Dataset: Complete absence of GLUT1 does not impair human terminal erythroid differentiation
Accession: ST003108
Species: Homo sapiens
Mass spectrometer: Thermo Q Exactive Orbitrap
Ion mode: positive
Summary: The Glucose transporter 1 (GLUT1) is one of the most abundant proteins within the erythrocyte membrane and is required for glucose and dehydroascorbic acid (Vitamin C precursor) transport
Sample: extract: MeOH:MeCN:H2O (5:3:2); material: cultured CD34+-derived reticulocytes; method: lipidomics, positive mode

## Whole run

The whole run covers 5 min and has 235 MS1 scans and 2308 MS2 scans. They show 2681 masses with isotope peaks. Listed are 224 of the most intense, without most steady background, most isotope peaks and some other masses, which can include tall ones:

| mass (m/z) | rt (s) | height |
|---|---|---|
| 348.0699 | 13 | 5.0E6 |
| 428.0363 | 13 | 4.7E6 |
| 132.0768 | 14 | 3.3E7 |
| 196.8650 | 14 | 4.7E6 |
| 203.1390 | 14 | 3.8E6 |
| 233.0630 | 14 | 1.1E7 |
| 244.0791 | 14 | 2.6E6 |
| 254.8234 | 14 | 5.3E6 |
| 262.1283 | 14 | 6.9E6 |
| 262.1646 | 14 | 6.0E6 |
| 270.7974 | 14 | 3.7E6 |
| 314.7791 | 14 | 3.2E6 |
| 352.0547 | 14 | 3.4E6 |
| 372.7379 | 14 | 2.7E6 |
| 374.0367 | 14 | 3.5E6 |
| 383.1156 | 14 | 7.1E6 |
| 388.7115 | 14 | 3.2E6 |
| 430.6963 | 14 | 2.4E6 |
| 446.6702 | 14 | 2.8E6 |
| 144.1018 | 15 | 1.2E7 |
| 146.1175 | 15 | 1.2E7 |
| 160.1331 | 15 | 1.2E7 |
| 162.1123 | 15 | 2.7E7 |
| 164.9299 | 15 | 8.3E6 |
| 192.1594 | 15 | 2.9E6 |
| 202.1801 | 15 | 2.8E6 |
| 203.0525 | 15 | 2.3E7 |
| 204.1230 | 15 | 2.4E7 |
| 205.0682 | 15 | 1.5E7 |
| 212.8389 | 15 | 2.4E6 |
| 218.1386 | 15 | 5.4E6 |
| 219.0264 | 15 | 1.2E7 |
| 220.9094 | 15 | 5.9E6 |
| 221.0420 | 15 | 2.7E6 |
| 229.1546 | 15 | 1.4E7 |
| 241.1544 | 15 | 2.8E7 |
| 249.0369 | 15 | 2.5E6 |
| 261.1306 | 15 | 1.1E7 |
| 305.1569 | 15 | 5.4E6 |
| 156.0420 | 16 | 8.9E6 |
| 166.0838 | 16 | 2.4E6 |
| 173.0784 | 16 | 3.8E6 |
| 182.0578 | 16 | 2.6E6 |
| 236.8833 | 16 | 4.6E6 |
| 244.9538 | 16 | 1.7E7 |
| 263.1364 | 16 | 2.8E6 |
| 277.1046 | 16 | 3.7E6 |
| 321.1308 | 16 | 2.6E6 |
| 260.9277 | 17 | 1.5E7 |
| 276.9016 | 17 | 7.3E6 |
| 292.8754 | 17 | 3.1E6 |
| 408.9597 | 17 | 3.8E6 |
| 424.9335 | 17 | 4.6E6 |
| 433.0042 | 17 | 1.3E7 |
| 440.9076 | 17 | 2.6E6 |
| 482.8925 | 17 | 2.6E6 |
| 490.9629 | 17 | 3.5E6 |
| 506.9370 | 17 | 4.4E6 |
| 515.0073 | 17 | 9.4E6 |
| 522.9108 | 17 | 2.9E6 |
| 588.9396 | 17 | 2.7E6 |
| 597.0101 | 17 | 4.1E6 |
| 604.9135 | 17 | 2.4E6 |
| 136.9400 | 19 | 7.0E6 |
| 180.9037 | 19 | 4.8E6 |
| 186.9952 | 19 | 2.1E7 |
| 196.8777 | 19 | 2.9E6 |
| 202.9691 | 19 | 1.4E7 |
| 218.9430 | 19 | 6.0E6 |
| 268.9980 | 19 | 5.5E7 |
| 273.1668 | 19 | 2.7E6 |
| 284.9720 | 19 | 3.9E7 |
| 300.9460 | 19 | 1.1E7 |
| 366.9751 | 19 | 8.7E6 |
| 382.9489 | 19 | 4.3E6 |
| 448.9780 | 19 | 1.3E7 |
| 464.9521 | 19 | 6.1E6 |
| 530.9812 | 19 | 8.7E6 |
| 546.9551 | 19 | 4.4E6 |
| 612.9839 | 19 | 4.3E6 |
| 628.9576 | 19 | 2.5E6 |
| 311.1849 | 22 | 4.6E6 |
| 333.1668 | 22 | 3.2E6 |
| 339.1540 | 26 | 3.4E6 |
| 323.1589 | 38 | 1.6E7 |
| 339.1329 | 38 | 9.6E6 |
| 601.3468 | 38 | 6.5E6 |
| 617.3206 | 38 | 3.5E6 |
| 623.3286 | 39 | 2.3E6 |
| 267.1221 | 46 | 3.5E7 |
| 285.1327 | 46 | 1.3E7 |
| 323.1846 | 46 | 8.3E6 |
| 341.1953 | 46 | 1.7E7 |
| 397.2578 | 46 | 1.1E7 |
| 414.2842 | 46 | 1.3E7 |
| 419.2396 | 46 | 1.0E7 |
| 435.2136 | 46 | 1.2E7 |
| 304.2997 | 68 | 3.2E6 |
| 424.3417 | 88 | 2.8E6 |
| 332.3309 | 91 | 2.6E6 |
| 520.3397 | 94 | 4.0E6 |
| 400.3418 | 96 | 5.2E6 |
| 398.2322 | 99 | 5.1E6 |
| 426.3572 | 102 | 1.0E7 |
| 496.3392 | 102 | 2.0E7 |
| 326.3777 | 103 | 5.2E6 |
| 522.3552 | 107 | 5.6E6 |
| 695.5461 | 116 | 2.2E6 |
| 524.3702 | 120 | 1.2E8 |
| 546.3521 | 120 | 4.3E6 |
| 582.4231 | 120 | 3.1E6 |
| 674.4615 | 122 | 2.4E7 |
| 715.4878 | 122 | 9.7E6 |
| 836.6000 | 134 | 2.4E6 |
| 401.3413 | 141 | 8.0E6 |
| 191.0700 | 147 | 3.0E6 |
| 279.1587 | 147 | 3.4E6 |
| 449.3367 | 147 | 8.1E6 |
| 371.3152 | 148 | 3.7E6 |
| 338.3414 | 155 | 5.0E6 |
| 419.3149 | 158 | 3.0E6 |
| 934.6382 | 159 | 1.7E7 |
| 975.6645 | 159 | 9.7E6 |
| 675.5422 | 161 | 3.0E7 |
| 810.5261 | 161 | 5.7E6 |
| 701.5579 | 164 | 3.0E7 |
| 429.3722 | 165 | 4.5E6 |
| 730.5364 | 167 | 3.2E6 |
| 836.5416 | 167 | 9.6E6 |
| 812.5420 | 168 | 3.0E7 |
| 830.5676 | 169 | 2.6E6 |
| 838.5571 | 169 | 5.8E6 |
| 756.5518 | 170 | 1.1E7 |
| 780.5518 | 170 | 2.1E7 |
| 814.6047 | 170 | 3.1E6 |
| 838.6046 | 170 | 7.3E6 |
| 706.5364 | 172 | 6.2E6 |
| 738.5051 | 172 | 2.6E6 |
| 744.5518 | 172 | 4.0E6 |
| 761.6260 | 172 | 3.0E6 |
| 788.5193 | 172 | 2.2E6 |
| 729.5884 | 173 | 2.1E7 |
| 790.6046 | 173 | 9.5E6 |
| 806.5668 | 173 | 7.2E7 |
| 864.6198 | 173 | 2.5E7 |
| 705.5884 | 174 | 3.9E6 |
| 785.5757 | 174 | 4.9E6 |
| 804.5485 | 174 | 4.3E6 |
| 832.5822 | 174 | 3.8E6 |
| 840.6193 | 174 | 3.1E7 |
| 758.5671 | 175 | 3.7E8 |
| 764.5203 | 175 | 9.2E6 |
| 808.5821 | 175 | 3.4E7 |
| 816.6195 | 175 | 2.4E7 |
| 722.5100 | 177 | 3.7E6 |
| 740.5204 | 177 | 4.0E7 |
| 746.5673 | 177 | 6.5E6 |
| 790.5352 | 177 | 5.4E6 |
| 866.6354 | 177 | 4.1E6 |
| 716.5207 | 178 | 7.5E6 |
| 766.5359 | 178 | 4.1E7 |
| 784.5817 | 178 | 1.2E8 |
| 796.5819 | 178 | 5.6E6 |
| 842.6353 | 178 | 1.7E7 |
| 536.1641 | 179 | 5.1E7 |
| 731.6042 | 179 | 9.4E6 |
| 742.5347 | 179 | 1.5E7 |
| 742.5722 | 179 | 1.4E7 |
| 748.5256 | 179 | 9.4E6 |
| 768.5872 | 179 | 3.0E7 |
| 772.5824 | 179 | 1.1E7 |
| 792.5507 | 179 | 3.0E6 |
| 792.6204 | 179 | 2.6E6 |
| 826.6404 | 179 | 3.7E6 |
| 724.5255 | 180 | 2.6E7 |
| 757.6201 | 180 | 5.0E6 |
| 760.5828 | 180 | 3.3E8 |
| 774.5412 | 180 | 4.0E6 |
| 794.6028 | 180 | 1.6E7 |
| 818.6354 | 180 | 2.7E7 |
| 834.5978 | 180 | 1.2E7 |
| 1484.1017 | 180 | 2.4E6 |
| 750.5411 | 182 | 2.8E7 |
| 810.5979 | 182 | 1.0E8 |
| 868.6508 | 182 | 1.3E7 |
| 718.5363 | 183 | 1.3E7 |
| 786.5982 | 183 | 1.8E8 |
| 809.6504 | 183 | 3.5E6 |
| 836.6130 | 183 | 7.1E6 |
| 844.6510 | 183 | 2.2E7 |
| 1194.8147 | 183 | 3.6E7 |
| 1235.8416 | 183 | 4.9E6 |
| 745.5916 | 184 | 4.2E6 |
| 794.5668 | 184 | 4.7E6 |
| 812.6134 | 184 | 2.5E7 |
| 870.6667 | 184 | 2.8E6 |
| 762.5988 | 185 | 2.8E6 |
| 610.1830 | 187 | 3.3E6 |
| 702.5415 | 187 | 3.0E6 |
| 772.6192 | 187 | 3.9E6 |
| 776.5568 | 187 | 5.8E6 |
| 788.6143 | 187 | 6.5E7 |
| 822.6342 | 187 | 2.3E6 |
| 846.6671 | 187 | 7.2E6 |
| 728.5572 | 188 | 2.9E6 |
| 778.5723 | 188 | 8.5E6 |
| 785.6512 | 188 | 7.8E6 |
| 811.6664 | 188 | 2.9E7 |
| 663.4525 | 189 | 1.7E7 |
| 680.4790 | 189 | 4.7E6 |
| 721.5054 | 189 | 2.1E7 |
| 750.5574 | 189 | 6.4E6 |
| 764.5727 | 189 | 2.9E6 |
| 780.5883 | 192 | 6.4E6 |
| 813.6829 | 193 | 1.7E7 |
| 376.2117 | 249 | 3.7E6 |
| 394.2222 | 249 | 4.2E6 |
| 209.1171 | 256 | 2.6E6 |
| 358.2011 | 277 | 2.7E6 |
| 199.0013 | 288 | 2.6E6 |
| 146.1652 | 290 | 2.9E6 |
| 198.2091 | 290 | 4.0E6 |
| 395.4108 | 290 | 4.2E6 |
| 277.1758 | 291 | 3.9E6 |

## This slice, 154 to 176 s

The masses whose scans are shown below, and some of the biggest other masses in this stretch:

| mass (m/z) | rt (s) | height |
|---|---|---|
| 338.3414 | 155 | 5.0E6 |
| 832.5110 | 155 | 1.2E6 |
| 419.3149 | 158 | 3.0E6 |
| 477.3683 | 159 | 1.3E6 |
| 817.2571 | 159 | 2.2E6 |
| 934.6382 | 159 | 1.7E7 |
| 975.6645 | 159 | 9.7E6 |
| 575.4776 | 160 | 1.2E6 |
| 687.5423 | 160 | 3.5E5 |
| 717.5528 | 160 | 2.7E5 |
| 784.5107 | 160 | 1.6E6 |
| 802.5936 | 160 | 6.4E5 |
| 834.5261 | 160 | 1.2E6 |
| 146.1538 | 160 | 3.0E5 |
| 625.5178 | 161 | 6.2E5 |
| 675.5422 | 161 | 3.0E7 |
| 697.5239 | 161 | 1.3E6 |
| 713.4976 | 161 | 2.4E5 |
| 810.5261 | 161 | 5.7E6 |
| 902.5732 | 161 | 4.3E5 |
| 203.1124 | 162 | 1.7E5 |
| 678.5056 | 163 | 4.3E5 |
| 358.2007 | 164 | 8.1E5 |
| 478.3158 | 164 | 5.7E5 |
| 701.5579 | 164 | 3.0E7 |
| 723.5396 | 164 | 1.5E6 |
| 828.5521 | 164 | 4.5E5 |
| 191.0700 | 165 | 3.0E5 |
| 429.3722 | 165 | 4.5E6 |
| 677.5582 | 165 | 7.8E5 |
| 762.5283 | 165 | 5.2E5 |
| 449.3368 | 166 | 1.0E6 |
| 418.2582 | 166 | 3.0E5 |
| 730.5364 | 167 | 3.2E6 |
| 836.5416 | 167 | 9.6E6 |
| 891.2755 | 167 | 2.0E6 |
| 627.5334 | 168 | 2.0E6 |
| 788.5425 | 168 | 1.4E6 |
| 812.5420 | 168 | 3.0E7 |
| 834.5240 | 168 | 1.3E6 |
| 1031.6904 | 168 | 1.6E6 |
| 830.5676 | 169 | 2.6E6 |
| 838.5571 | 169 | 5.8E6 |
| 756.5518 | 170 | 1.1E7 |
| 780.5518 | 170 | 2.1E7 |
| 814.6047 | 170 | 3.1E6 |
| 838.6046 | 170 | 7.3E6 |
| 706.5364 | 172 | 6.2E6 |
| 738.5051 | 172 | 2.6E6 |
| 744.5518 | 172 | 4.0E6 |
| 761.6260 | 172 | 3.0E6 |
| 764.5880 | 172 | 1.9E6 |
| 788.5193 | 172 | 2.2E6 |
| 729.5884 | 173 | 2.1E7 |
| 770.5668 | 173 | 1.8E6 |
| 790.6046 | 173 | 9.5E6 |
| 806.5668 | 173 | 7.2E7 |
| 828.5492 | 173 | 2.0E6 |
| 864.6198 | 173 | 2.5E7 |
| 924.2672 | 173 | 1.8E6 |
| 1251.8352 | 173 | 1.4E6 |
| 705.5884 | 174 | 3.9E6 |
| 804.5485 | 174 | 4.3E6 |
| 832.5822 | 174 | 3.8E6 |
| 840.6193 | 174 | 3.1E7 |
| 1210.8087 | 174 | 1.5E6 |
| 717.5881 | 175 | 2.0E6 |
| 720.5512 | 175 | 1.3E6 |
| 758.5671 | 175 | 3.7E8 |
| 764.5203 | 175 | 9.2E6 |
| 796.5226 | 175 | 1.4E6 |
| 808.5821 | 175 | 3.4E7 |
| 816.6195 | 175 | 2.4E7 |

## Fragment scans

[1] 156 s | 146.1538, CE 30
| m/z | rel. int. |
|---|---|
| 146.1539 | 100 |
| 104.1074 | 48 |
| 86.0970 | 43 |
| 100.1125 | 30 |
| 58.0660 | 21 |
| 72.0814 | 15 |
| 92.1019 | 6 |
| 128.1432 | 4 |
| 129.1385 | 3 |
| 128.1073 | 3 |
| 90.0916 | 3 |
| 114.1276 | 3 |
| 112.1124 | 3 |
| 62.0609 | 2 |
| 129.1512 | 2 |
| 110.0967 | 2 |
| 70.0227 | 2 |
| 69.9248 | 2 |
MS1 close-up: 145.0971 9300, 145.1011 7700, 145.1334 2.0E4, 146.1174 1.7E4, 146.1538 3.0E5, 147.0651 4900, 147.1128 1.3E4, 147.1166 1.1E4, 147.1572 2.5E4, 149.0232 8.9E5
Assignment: Ion C8H20NO+, likely [M+H]+ of C8H19NO; structure open. Confidence 0.90. Likely class: Organonitrogen compounds.
Annotated peaks:
- 146.1539 = precursor
- 128.1432 = C8H18N+ loss of H2O
- 114.1276 = C7H16N+ loss of CH4O
- 112.1124 = C7H14N+
- 104.1074 = C5H14NO+ loss of C3H6
- 100.1125 = C6H14N+ loss of C2H6O
- 90.0916 = C4H12NO+ loss of C4H8
- 86.0970 = C5H12N+ loss of C3H8O
- 72.0814 = C4H10N+ loss of C4H10O
- 62.0609 = C2H8NO+ loss of C6H12
- 58.0660 = C3H8N+ loss of C5H12O
Structure candidates for C8H19NO [M+H]+, most likely first:
- N-ethyl-N-propylpropan-1-amine oxide, CCC[N+]([O-])(CC)CCC 0.31
- CCCC[N+](C)([O-])CCC (in silico) 0.06
- something else 0.63

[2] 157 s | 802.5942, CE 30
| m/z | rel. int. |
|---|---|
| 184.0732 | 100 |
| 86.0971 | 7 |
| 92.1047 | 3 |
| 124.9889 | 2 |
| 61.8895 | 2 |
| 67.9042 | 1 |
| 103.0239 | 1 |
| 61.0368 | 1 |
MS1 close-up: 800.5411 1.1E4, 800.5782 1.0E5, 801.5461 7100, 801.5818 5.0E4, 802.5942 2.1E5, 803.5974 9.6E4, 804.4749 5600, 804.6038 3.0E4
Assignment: Probably PC 36:2;O, C44H84NO9P, as [M+H]+. Confidence 0.86.
Annotated peaks:
- 184.0732 = C5H15NO4P+
- 86.0971 = C5H12N+

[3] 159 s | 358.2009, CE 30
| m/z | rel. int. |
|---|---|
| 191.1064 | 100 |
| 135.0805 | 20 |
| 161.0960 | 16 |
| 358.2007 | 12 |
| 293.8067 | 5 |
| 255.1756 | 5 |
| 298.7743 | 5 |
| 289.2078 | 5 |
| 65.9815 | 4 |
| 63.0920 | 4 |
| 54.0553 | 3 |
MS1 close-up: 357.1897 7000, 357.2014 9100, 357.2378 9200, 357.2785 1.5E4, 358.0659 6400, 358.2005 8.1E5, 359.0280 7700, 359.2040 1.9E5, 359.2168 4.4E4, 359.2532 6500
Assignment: Likely Bisphenol A diglycidyl ether, CC(C)(c1ccc(OCC2CO2)cc1)c1ccc(OCC2CO2)cc1 (C21H24O4, [M+NH4]+). Confidence 0.88. Likely class: Benzene and substituted derivatives.
Annotated peaks:
- 358.2007 = precursor
- 255.1756 = C18H23O+
- 191.1064 = C12H15O2+
- 161.0960 = C11H13O+
- 135.0805 = C9H11O+
Structure candidates for C21H24O4 [M+NH4]+, most likely first:
- Bisphenol A diglycidyl ether, CC(C)(c1ccc(OCC2CO2)cc1)c1ccc(OCC2CO2)cc1 0.88
- something else 0.12

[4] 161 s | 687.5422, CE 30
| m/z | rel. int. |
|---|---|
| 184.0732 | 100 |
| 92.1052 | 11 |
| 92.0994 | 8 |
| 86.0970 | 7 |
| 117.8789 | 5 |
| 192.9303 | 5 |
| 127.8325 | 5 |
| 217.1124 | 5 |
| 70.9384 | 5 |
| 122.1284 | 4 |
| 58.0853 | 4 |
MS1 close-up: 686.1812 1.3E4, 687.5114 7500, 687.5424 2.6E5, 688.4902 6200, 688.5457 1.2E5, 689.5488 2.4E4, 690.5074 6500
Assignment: Fragments are those of a sphingomyelin. Mass fits SM 33:2;O2, C38H75N2O6P, as [M+H]+.
Annotated peaks:
- 184.0732 = C5H15NO4P+
- 86.0970 = C5H12N+

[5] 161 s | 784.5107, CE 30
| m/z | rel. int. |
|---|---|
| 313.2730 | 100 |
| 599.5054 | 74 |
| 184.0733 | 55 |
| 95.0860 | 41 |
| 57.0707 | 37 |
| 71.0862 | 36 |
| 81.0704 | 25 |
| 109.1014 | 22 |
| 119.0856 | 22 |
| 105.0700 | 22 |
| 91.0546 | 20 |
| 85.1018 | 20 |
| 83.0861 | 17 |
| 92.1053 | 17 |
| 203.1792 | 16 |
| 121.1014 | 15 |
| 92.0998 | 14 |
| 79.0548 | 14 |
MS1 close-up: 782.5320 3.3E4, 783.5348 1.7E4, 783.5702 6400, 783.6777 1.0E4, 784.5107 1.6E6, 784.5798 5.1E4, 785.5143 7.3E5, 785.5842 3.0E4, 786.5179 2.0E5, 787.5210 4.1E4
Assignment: PS 36:4, C42H74NO10P, [M+H]+; phosphatidylserine by its class-specific fragments.
Annotated peaks:
- 599.5054 = C39H67O4+
- 203.1792 = C15H23+
- 121.1014 = C9H13+
- 119.0856 = C9H11+
- 109.1014 = C8H13+
- 105.0700 = C8H9+
- 95.0860 = C7H11+
- 91.0546 = C7H7+
- 85.1018 = C6H13+
- 83.0861 = C6H11+
- 81.0704 = C6H9+
- 79.0548 = C6H7+
- 71.0862 = C5H11+
- 57.0707 = C4H9+

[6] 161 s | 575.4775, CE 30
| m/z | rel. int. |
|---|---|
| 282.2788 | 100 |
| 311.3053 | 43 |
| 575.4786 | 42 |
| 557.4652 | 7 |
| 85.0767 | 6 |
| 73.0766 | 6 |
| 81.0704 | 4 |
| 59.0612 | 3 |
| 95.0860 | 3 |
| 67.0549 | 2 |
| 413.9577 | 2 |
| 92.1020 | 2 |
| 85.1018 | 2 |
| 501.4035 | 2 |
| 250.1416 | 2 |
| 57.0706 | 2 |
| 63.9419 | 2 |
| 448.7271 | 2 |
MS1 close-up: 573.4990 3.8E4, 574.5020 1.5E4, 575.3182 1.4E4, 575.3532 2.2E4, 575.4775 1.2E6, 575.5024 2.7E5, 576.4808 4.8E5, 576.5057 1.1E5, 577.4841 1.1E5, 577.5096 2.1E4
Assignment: Formula: undetermined. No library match.

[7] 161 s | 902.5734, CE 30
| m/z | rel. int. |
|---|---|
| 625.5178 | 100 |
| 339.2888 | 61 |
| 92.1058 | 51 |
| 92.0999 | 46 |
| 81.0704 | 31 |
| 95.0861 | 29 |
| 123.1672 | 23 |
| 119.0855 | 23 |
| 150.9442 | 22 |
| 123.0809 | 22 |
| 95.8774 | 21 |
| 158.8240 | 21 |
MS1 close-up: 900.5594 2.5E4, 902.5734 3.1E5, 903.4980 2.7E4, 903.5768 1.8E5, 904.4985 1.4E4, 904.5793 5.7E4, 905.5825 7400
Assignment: Lipid: PI 38:5 (C47H81O13P, [M+NH4]+).
Annotated peaks:
- 625.5178 = C34H74O7P+
- 123.0809 = C8H11O+
- 119.0855 = C9H11+
- 95.0861 = C7H11+
- 81.0704 = C6H9+

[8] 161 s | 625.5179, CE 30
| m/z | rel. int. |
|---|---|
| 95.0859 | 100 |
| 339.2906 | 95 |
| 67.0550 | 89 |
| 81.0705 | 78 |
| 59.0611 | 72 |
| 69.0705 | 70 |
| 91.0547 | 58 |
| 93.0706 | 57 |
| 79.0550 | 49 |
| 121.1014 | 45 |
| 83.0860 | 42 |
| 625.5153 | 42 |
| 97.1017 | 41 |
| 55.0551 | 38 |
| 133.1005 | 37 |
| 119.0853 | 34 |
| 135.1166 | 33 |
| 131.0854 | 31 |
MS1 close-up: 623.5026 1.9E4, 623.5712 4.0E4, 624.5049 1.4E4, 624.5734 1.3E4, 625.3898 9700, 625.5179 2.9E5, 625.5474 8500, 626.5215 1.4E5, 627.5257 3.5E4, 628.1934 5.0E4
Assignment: Appears at about the same time as scan 7, whose fragments include this mass, so it may be a piece broken off in the ion source. From this scan alone: Ion C41H69O4+, likely [M+H-H2O]+ of C41H70O5; structure open. Confidence 0.88. Likely class: Glycerolipids.
Annotated peaks:
- 625.5153 = precursor
- 339.2906 = C21H39O3+
- 135.1166 = C10H15+
- 131.0854 = C10H11+
- 121.1014 = C9H13+
- 119.0853 = C9H11+
- 97.1017 = C7H13+
- 95.0859 = C7H11+
- 93.0706 = C7H9+
- 91.0547 = C7H7+
- 83.0860 = C6H11+
- 81.0705 = C6H9+
- 79.0550 = C6H7+
- 69.0705 = C5H9+
- 67.0550 = C5H7+
- 55.0551 = C4H7+

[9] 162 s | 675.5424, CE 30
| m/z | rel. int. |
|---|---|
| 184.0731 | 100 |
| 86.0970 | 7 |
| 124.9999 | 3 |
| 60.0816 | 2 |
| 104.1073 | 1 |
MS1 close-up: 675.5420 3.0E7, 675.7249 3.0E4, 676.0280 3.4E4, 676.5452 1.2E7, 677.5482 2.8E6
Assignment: Lipid: SM 32:1;O2 (C37H75N2O6P, [M+H]+).
Annotated peaks:
- 184.0731 = C5H15NO4P+
- 86.0970 = C5H12N+

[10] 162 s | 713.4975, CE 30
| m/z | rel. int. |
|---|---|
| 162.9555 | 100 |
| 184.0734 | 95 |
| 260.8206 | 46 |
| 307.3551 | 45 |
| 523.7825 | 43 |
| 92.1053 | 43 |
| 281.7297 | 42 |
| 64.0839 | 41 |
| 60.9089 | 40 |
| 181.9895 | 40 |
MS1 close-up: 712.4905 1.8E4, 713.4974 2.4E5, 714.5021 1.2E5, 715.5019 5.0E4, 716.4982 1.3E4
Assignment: Appears at about the same time as scan 9, and together they fit one molecule, C37H75N2O6P, as [M+H]+ there and [M+K]+ here. That would make the ion C37H75KN2O6P+.

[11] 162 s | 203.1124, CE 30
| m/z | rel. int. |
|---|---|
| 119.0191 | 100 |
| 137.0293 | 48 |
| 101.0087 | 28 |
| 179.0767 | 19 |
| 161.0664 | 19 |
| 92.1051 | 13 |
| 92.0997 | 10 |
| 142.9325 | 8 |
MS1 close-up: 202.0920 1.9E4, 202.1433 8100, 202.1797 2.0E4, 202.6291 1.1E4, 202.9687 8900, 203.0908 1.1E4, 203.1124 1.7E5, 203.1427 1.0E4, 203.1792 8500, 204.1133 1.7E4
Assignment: Likely magnesium adduct ion: MgC8H19O4+. Confidence 0.80.

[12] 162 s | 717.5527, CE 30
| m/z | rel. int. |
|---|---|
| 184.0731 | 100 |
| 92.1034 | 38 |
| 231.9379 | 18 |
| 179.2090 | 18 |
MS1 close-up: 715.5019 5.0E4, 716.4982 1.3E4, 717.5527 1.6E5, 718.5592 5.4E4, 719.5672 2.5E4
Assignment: Ion C39H78N2O7P+, likely [M+H]+ of C39H77N2O7P; structure open. Confidence 0.81.
Annotated peaks:
- 184.0731 = C5H15NO4P+

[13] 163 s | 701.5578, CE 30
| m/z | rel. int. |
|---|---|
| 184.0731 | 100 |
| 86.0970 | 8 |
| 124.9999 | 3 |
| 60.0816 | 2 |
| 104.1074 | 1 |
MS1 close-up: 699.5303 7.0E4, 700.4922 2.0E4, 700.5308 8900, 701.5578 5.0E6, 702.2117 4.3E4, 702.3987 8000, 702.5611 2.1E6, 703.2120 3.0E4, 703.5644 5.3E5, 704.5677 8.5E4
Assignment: Fragments are those of a sphingomyelin. Mass fits SM 34:2;O2, C39H77N2O6P, as [M+H]+.
Annotated peaks:
- 184.0731 = C5H15NO4P+
- 86.0970 = C5H12N+

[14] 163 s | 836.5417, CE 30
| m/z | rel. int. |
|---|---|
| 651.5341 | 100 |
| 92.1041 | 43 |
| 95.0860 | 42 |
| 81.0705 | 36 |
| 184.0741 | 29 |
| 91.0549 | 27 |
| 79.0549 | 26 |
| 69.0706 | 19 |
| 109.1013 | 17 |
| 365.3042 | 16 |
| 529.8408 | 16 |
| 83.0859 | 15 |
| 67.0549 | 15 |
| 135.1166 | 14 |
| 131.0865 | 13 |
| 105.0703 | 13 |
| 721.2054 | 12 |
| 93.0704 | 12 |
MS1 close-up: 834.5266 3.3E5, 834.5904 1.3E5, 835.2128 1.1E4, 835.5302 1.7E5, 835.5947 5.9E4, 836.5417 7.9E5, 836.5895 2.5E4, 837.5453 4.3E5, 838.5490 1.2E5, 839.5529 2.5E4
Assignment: Fragments are those of a phosphatidylserine. Mass fits PS 40:6, C46H78NO10P, as [M+H]+.
Annotated peaks:
- 135.1166 = C10H15+
- 131.0865 = C10H11+
- 109.1013 = C8H13+
- 105.0703 = C8H9+
- 95.0860 = C7H11+
- 93.0704 = C7H9+
- 91.0549 = C7H7+
- 83.0859 = C6H11+
- 81.0705 = C6H9+
- 79.0549 = C6H7+
- 69.0706 = C5H9+
- 67.0549 = C5H7+

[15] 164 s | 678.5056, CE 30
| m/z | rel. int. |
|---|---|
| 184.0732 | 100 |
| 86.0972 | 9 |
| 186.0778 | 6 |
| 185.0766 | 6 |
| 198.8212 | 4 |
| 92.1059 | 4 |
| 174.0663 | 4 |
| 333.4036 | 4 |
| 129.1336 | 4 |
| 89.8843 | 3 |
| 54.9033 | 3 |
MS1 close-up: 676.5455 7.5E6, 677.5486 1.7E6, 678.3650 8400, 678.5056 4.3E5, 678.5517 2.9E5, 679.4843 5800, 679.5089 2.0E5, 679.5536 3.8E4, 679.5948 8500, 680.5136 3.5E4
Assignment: Level 3: PC 28:0 | C36H72NO8P | [M+H]+.
Annotated peaks:
- 184.0732 = C5H15NO4P+
- 86.0972 = C5H12N+

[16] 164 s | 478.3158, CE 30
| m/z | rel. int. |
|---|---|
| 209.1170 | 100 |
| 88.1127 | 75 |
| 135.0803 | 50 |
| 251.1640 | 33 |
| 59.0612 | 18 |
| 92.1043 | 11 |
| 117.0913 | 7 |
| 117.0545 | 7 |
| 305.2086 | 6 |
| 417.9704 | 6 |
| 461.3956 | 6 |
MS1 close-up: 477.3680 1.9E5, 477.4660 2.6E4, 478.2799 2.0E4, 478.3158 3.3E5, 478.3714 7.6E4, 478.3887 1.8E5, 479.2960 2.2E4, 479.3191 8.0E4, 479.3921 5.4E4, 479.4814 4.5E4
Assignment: Best ion formula, uncertain: C27H44NO6+. Confidence 0.81. Likely class: Benzene and substituted derivatives.
Annotated peaks:
- 251.1640 = C15H23O3+
- 209.1170 = C12H17O3+
- 135.0803 = C9H11O+
- 117.0913 = C6H13O2+
- 117.0545 = C5H9O3+

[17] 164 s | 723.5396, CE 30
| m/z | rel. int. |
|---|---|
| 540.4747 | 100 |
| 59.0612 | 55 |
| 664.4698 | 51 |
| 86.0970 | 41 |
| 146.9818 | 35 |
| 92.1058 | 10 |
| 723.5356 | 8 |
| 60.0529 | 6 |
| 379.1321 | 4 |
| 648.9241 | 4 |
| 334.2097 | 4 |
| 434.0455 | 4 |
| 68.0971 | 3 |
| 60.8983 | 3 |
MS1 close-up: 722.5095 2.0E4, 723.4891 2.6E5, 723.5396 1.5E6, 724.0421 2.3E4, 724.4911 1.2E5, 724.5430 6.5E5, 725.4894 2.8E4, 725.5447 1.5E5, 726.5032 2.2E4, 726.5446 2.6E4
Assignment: Comes out with scan 13, and the two masses fit one molecule, C39H77N2O6P, as [M+H]+ there and [M+Na]+ here. Lipid SM 34:2;O2 (C39H77N2O6P, [M+Na]+); chains and positions are not fixed. Confidence 0.95.
Annotated peaks:
- 723.5356 = precursor
- 664.4698 = C36H68NNaO6P+ loss of C3H9N
- 540.4747 = C34H63NNaO2+
- 146.9818 = C2H5NaO4P+
- 86.0970 = C5H12N+
- 59.0612 = C2H7N2+

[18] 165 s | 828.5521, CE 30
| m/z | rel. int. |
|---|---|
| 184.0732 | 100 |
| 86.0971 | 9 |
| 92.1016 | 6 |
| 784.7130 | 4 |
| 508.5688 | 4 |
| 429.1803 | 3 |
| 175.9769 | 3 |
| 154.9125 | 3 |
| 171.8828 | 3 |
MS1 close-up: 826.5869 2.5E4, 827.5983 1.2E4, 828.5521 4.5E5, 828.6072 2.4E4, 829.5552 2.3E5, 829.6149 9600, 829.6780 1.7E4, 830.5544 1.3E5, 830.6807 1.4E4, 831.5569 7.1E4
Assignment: PC 40:9, C48H78NO8P, [M+H]+; phosphatidylcholine by its class-specific fragments.
Annotated peaks:
- 184.0732 = C5H15NO4P+
- 86.0971 = C5H12N+

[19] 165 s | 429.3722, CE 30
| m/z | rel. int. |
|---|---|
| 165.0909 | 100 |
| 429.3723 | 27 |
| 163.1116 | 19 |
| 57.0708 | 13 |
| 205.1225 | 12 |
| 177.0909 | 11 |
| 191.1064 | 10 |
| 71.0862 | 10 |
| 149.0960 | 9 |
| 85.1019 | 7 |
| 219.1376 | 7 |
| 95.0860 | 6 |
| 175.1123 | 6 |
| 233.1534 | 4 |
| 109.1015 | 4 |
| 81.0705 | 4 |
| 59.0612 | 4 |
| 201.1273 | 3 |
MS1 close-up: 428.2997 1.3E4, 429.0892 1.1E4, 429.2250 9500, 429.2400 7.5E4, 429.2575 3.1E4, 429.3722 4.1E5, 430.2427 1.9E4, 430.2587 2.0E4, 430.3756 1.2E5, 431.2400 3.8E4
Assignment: The ion is C29H49O2+. Confidence 0.99. Likely class: Prenol lipids.
Annotated peaks:
- 429.3723 = precursor
- 205.1225 = C13H17O2+
- 191.1064 = C12H15O2+
- 177.0909 = C11H13O2+
- 175.1123 = C12H15O+
- 165.0909 = C10H13O2+
- 163.1116 = C11H15O+
- 149.0960 = C10H13O+
- 95.0860 = C7H11+
- 85.1019 = C6H13+
- 71.0862 = C5H11+
- 57.0708 = C4H9+

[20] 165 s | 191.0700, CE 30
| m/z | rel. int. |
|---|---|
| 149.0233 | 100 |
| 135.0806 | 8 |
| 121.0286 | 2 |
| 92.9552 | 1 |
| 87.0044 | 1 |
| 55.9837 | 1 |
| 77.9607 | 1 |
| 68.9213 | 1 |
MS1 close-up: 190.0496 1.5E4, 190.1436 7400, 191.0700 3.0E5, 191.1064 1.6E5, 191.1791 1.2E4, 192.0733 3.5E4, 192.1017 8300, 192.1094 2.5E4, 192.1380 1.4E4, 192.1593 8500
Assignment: The ion is C11H11O3+. Confidence 0.96.
Annotated peaks:
- 149.0233 = C8H5O3+ loss of C3H6
- 135.0806 = C9H11O+ loss of C2O2

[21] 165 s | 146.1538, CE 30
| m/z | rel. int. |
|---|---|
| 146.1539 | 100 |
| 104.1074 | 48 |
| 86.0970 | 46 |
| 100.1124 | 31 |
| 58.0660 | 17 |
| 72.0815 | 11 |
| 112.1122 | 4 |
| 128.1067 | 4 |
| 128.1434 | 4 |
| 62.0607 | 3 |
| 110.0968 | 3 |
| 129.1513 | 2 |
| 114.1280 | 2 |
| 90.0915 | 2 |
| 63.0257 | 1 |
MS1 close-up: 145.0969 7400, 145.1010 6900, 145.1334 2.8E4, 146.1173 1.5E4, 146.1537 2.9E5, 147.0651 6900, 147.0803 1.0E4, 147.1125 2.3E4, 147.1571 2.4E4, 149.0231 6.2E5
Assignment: Ion C8H20NO+, likely [M+H]+ of C8H19NO; structure open. Confidence 0.90. Likely class: Organonitrogen compounds.
Annotated peaks:
- 146.1539 = precursor
- 128.1434 = C8H18N+ loss of H2O
- 112.1122 = C7H14N+
- 104.1074 = C5H14NO+ loss of C3H6
- 100.1124 = C6H14N+ loss of C2H6O
- 86.0970 = C5H12N+ loss of C3H8O
- 72.0815 = C4H10N+ loss of C4H10O
- 62.0607 = C2H8NO+ loss of C6H12
- 58.0660 = C3H8N+ loss of C5H12O
Structure candidates for C8H19NO [M+H]+, most likely first:
- N-ethyl-N-propylpropan-1-amine oxide, CCC[N+]([O-])(CC)CCC 0.31
- CCCC[N+](C)([O-])CCC (in silico) 0.06
- something else 0.63

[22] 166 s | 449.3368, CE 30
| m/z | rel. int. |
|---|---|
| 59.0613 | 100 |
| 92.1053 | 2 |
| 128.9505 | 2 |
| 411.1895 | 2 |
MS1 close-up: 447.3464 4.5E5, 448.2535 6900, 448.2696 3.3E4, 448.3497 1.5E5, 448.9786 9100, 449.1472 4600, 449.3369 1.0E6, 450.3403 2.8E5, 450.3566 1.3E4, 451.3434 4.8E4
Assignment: Best ion formula, uncertain: C26H45N2O4+. This scan alone may not settle the call. Confidence 0.70.
Annotated peaks:
- 59.0613 = C2H7N2+

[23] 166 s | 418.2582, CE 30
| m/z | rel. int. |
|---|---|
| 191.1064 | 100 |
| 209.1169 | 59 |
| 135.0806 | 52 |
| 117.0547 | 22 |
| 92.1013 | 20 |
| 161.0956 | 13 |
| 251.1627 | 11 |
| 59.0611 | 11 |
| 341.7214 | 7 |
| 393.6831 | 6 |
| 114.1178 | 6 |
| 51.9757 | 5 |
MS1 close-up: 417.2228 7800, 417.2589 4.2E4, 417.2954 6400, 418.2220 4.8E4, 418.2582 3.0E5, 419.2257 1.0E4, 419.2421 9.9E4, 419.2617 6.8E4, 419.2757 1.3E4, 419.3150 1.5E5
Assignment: Ion C24H36NO5+, likely [M+NH4]+ of C24H32O5; structure open. Confidence 0.98. Likely class: Benzene and substituted derivatives.
Annotated peaks:
- 209.1169 = C12H17O3+
- 191.1064 = C12H15O2+
- 161.0956 = C11H13O+
- 135.0806 = C9H11O+
- 117.0547 = C5H9O3+
Structure candidates for C24H32O5 [M+NH4]+, most likely first:
- CCCOCC(O)COc1ccc(C(C)(C)c2ccc(OCC3CO3)cc2)cc1 0.27
- CC(C)OCC(O)COc1ccc(C(C)(C)c2ccc(OCC3CO3)cc2)cc1 (in silico) 0.16
- something else 0.57

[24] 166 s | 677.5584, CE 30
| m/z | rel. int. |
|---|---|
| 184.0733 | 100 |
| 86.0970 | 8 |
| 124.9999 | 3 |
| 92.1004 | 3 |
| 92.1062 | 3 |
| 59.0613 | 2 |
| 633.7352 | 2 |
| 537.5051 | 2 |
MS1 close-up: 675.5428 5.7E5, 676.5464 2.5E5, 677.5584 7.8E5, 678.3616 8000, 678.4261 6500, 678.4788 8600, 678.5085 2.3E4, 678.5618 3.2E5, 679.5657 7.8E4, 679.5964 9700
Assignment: Fragments are those of a sphingomyelin. Mass fits SM 32:0;O2, C37H77N2O6P, as [M+H]+.
Annotated peaks:
- 184.0733 = C5H15NO4P+
- 86.0970 = C5H12N+

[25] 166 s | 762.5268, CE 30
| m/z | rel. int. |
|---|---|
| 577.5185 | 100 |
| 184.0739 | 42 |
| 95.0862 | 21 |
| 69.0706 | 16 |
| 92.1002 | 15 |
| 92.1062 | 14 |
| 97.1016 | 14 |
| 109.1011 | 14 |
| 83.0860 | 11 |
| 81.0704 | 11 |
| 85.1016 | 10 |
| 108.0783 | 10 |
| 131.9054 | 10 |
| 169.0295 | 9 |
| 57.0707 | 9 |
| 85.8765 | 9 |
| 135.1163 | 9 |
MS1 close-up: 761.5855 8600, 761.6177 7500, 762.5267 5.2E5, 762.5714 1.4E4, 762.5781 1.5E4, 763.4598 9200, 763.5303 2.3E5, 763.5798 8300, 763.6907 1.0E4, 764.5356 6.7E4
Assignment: phosphatidylserine; PS 34:1; C40H76NO10P; [M+H]+.
Annotated peaks:
- 577.5185 = C37H69O4+
- 135.1163 = C10H15+
- 109.1011 = C8H13+
- 97.1016 = C7H13+
- 95.0862 = C7H11+
- 85.1016 = C6H13+
- 83.0860 = C6H11+
- 81.0704 = C6H9+
- 69.0706 = C5H9+
- 57.0707 = C4H9+

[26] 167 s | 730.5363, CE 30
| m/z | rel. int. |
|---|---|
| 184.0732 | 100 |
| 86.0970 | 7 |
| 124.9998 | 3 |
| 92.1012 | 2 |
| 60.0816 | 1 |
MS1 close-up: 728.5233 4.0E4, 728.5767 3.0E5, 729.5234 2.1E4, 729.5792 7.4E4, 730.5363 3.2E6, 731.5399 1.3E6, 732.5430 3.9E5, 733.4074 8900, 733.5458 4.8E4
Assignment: PC 32:2, C40H76NO8P, [M+H]+; phosphatidylcholine by its class-specific fragments.
Annotated peaks:
- 184.0732 = C5H15NO4P+
- 86.0970 = C5H12N+

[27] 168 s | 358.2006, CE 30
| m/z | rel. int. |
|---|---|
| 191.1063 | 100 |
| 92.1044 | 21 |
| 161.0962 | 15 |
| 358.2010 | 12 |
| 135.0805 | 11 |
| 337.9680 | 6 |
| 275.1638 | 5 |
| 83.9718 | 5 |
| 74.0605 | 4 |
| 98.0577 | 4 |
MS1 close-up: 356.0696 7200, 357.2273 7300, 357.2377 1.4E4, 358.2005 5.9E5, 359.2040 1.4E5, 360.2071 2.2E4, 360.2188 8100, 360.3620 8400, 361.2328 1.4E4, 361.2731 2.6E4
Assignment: Likely Bisphenol A diglycidyl ether, CC(C)(c1ccc(OCC2CO2)cc1)c1ccc(OCC2CO2)cc1 (C21H24O4, [M+NH4]+). Confidence 0.87. Likely class: Benzene and substituted derivatives.
Annotated peaks:
- 358.2010 = precursor
- 191.1063 = C12H15O2+
- 161.0962 = C11H13O+
- 135.0805 = C9H11O+
Structure candidates for C21H24O4 [M+NH4]+, most likely first:
- Bisphenol A diglycidyl ether, CC(C)(c1ccc(OCC2CO2)cc1)c1ccc(OCC2CO2)cc1 0.87
- something else 0.13

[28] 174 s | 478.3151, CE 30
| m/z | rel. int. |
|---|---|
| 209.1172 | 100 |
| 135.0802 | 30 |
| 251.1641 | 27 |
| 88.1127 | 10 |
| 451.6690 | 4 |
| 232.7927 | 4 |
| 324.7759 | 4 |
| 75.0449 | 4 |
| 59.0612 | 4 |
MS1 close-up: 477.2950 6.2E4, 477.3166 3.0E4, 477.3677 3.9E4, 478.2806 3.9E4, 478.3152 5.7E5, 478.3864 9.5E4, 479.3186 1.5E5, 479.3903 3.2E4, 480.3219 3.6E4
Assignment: Tentatively CC(C)OCC(O)COc1ccc(C(C)(C)c2ccc(OCC(O)COC(C)C)cc2)cc1 or a related isomer (C27H40O6, [M+NH4]+). Confidence 0.51. Likely class: Benzene and substituted derivatives.
Annotated peaks:
- 251.1641 = C15H23O3+
- 209.1172 = C12H17O3+
- 135.0802 = C9H11O+
Structure candidates for C27H40O6 [M+NH4]+, most likely first:
- CC(C)OCC(O)COc1ccc(C(C)(C)c2ccc(OCC(O)COC(C)C)cc2)cc1 0.41
- something else 0.59

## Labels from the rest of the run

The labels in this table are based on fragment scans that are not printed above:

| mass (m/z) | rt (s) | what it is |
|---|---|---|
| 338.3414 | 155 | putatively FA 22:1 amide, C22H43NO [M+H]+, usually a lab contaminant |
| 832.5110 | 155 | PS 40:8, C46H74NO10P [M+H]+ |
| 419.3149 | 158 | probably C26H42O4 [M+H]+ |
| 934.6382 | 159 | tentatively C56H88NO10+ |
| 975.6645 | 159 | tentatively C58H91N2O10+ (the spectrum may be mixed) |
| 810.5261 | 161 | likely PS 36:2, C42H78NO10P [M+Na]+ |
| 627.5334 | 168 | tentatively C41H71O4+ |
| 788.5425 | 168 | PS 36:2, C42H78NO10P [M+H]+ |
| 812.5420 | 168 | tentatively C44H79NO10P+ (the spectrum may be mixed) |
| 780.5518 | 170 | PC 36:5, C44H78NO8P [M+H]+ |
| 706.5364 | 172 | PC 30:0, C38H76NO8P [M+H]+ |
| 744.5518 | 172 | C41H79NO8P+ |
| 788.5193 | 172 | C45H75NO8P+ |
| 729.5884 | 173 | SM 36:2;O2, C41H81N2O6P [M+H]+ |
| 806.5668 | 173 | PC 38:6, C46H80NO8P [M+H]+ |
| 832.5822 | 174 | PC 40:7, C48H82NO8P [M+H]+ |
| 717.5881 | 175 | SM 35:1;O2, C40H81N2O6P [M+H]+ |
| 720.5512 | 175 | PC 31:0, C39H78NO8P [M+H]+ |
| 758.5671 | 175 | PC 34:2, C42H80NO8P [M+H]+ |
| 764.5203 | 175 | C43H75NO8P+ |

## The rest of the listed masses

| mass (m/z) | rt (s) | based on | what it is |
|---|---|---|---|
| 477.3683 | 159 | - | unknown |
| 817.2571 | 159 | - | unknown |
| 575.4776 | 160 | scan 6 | unknown |
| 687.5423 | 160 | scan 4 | SM 33:2;O2, C38H75N2O6P [M+H]+ |
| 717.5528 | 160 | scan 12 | probably C39H77N2O7P [M+H]+ |
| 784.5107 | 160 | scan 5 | PS 36:4, C42H74NO10P [M+H]+ |
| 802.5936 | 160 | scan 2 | likely PC 36:2;O, C44H84NO9P [M+H]+ |
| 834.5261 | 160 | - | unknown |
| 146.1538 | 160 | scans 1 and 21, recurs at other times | probably C8H19NO [M+H]+ (perhaps background, or a peak's tail) |
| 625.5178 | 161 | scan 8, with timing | C41H69O4+, probably an in-source fragment of the molecule that gives 902.5732 (PI 38:5) |
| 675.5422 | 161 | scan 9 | SM 32:1;O2, C37H75N2O6P [M+H]+ |
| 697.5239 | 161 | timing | probably [M+Na]+ of the molecule that gives 675.5422 (SM 32:1;O2) |
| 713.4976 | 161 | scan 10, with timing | probably [M+K]+ of the molecule that gives 675.5422 (SM 32:1;O2) |
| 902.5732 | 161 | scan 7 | PI 38:5, C47H81O13P [M+NH4]+ |
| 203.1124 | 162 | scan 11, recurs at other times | probably a magnesium adduct ion (perhaps background, or a peak's tail) |
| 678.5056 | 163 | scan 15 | PC 28:0, C36H72NO8P [M+H]+ |
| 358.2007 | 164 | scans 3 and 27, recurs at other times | likely Bisphenol A diglycidyl ether, C21H24O4 [M+NH4]+, usually a lab contaminant (perhaps background, or a peak's tail) |
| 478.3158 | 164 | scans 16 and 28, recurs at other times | tentatively CC(C)OCC(O)COc1ccc(C(C)(C)c2ccc(OCC(O)COC(C)C)cc2)cc1 or an isomer, C27H40O6 [M+NH4]+, usually a lab contaminant (perhaps background, or a peak's tail) |
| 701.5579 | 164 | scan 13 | SM 34:2;O2, C39H77N2O6P [M+H]+ |
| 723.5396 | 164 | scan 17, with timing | probably [M+Na]+ of the molecule that gives 701.5579 (SM 34:2;O2) |
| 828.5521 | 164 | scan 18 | PC 40:9, C48H78NO8P [M+H]+ |
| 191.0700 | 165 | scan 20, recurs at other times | C11H11O3+ (perhaps background, or a peak's tail) |
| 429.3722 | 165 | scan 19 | C29H49O2+ |
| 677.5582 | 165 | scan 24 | SM 32:0;O2, C37H77N2O6P [M+H]+ |
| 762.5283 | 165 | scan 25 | PS 34:1, C40H76NO10P [M+H]+ |
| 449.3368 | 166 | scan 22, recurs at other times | tentatively C26H45N2O4+ (perhaps background, or a peak's tail) |
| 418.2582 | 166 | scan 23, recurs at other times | probably C24H32O5 [M+NH4]+ (perhaps background, or a peak's tail) |
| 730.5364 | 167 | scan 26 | PC 32:2, C40H76NO8P [M+H]+ |
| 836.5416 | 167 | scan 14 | PS 40:6, C46H78NO10P [M+H]+ |
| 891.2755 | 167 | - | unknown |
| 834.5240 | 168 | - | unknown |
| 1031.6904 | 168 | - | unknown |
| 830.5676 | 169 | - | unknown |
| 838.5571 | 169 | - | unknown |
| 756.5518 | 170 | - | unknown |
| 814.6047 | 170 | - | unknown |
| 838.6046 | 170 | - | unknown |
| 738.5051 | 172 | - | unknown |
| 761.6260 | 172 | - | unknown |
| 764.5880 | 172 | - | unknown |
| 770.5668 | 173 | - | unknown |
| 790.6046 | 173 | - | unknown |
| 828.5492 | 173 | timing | probably [M+Na]+ of the molecule that gives 806.5668 (PC 38:6) |
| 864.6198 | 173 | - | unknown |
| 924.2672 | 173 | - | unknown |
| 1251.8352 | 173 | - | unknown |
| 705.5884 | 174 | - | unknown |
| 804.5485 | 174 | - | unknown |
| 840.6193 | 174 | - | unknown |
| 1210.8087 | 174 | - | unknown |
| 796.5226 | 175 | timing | probably [M+K]+ of the molecule that gives 758.5671 (PC 34:2) |
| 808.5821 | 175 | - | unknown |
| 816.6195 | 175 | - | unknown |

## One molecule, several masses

- At 161 s, 3 masses probably come from one molecule, SM 32:1;O2 (C37H75N2O6P): 675.5422 [M+H]+, 697.5239 [M+Na]+ and 713.4976 [M+K]+.
- At 161 s, 2 masses probably come from one molecule, PI 38:5 (C47H81O13P): 902.5732 [M+NH4]+ and 625.5178 fragment.
- At 164 s, 2 masses probably come from one molecule, SM 34:2;O2 (C39H77N2O6P): 701.5579 [M+H]+ and 723.5396 [M+Na]+.
- At 173 s, 2 masses probably come from one molecule, PC 38:6 (C46H80NO8P): 806.5668 [M+H]+ and 828.5492 [M+Na]+.
- At 175 s, 2 masses probably come from one molecule, PC 34:2 (C42H80NO8P): 758.5671 [M+H]+ and 796.5226 [M+K]+.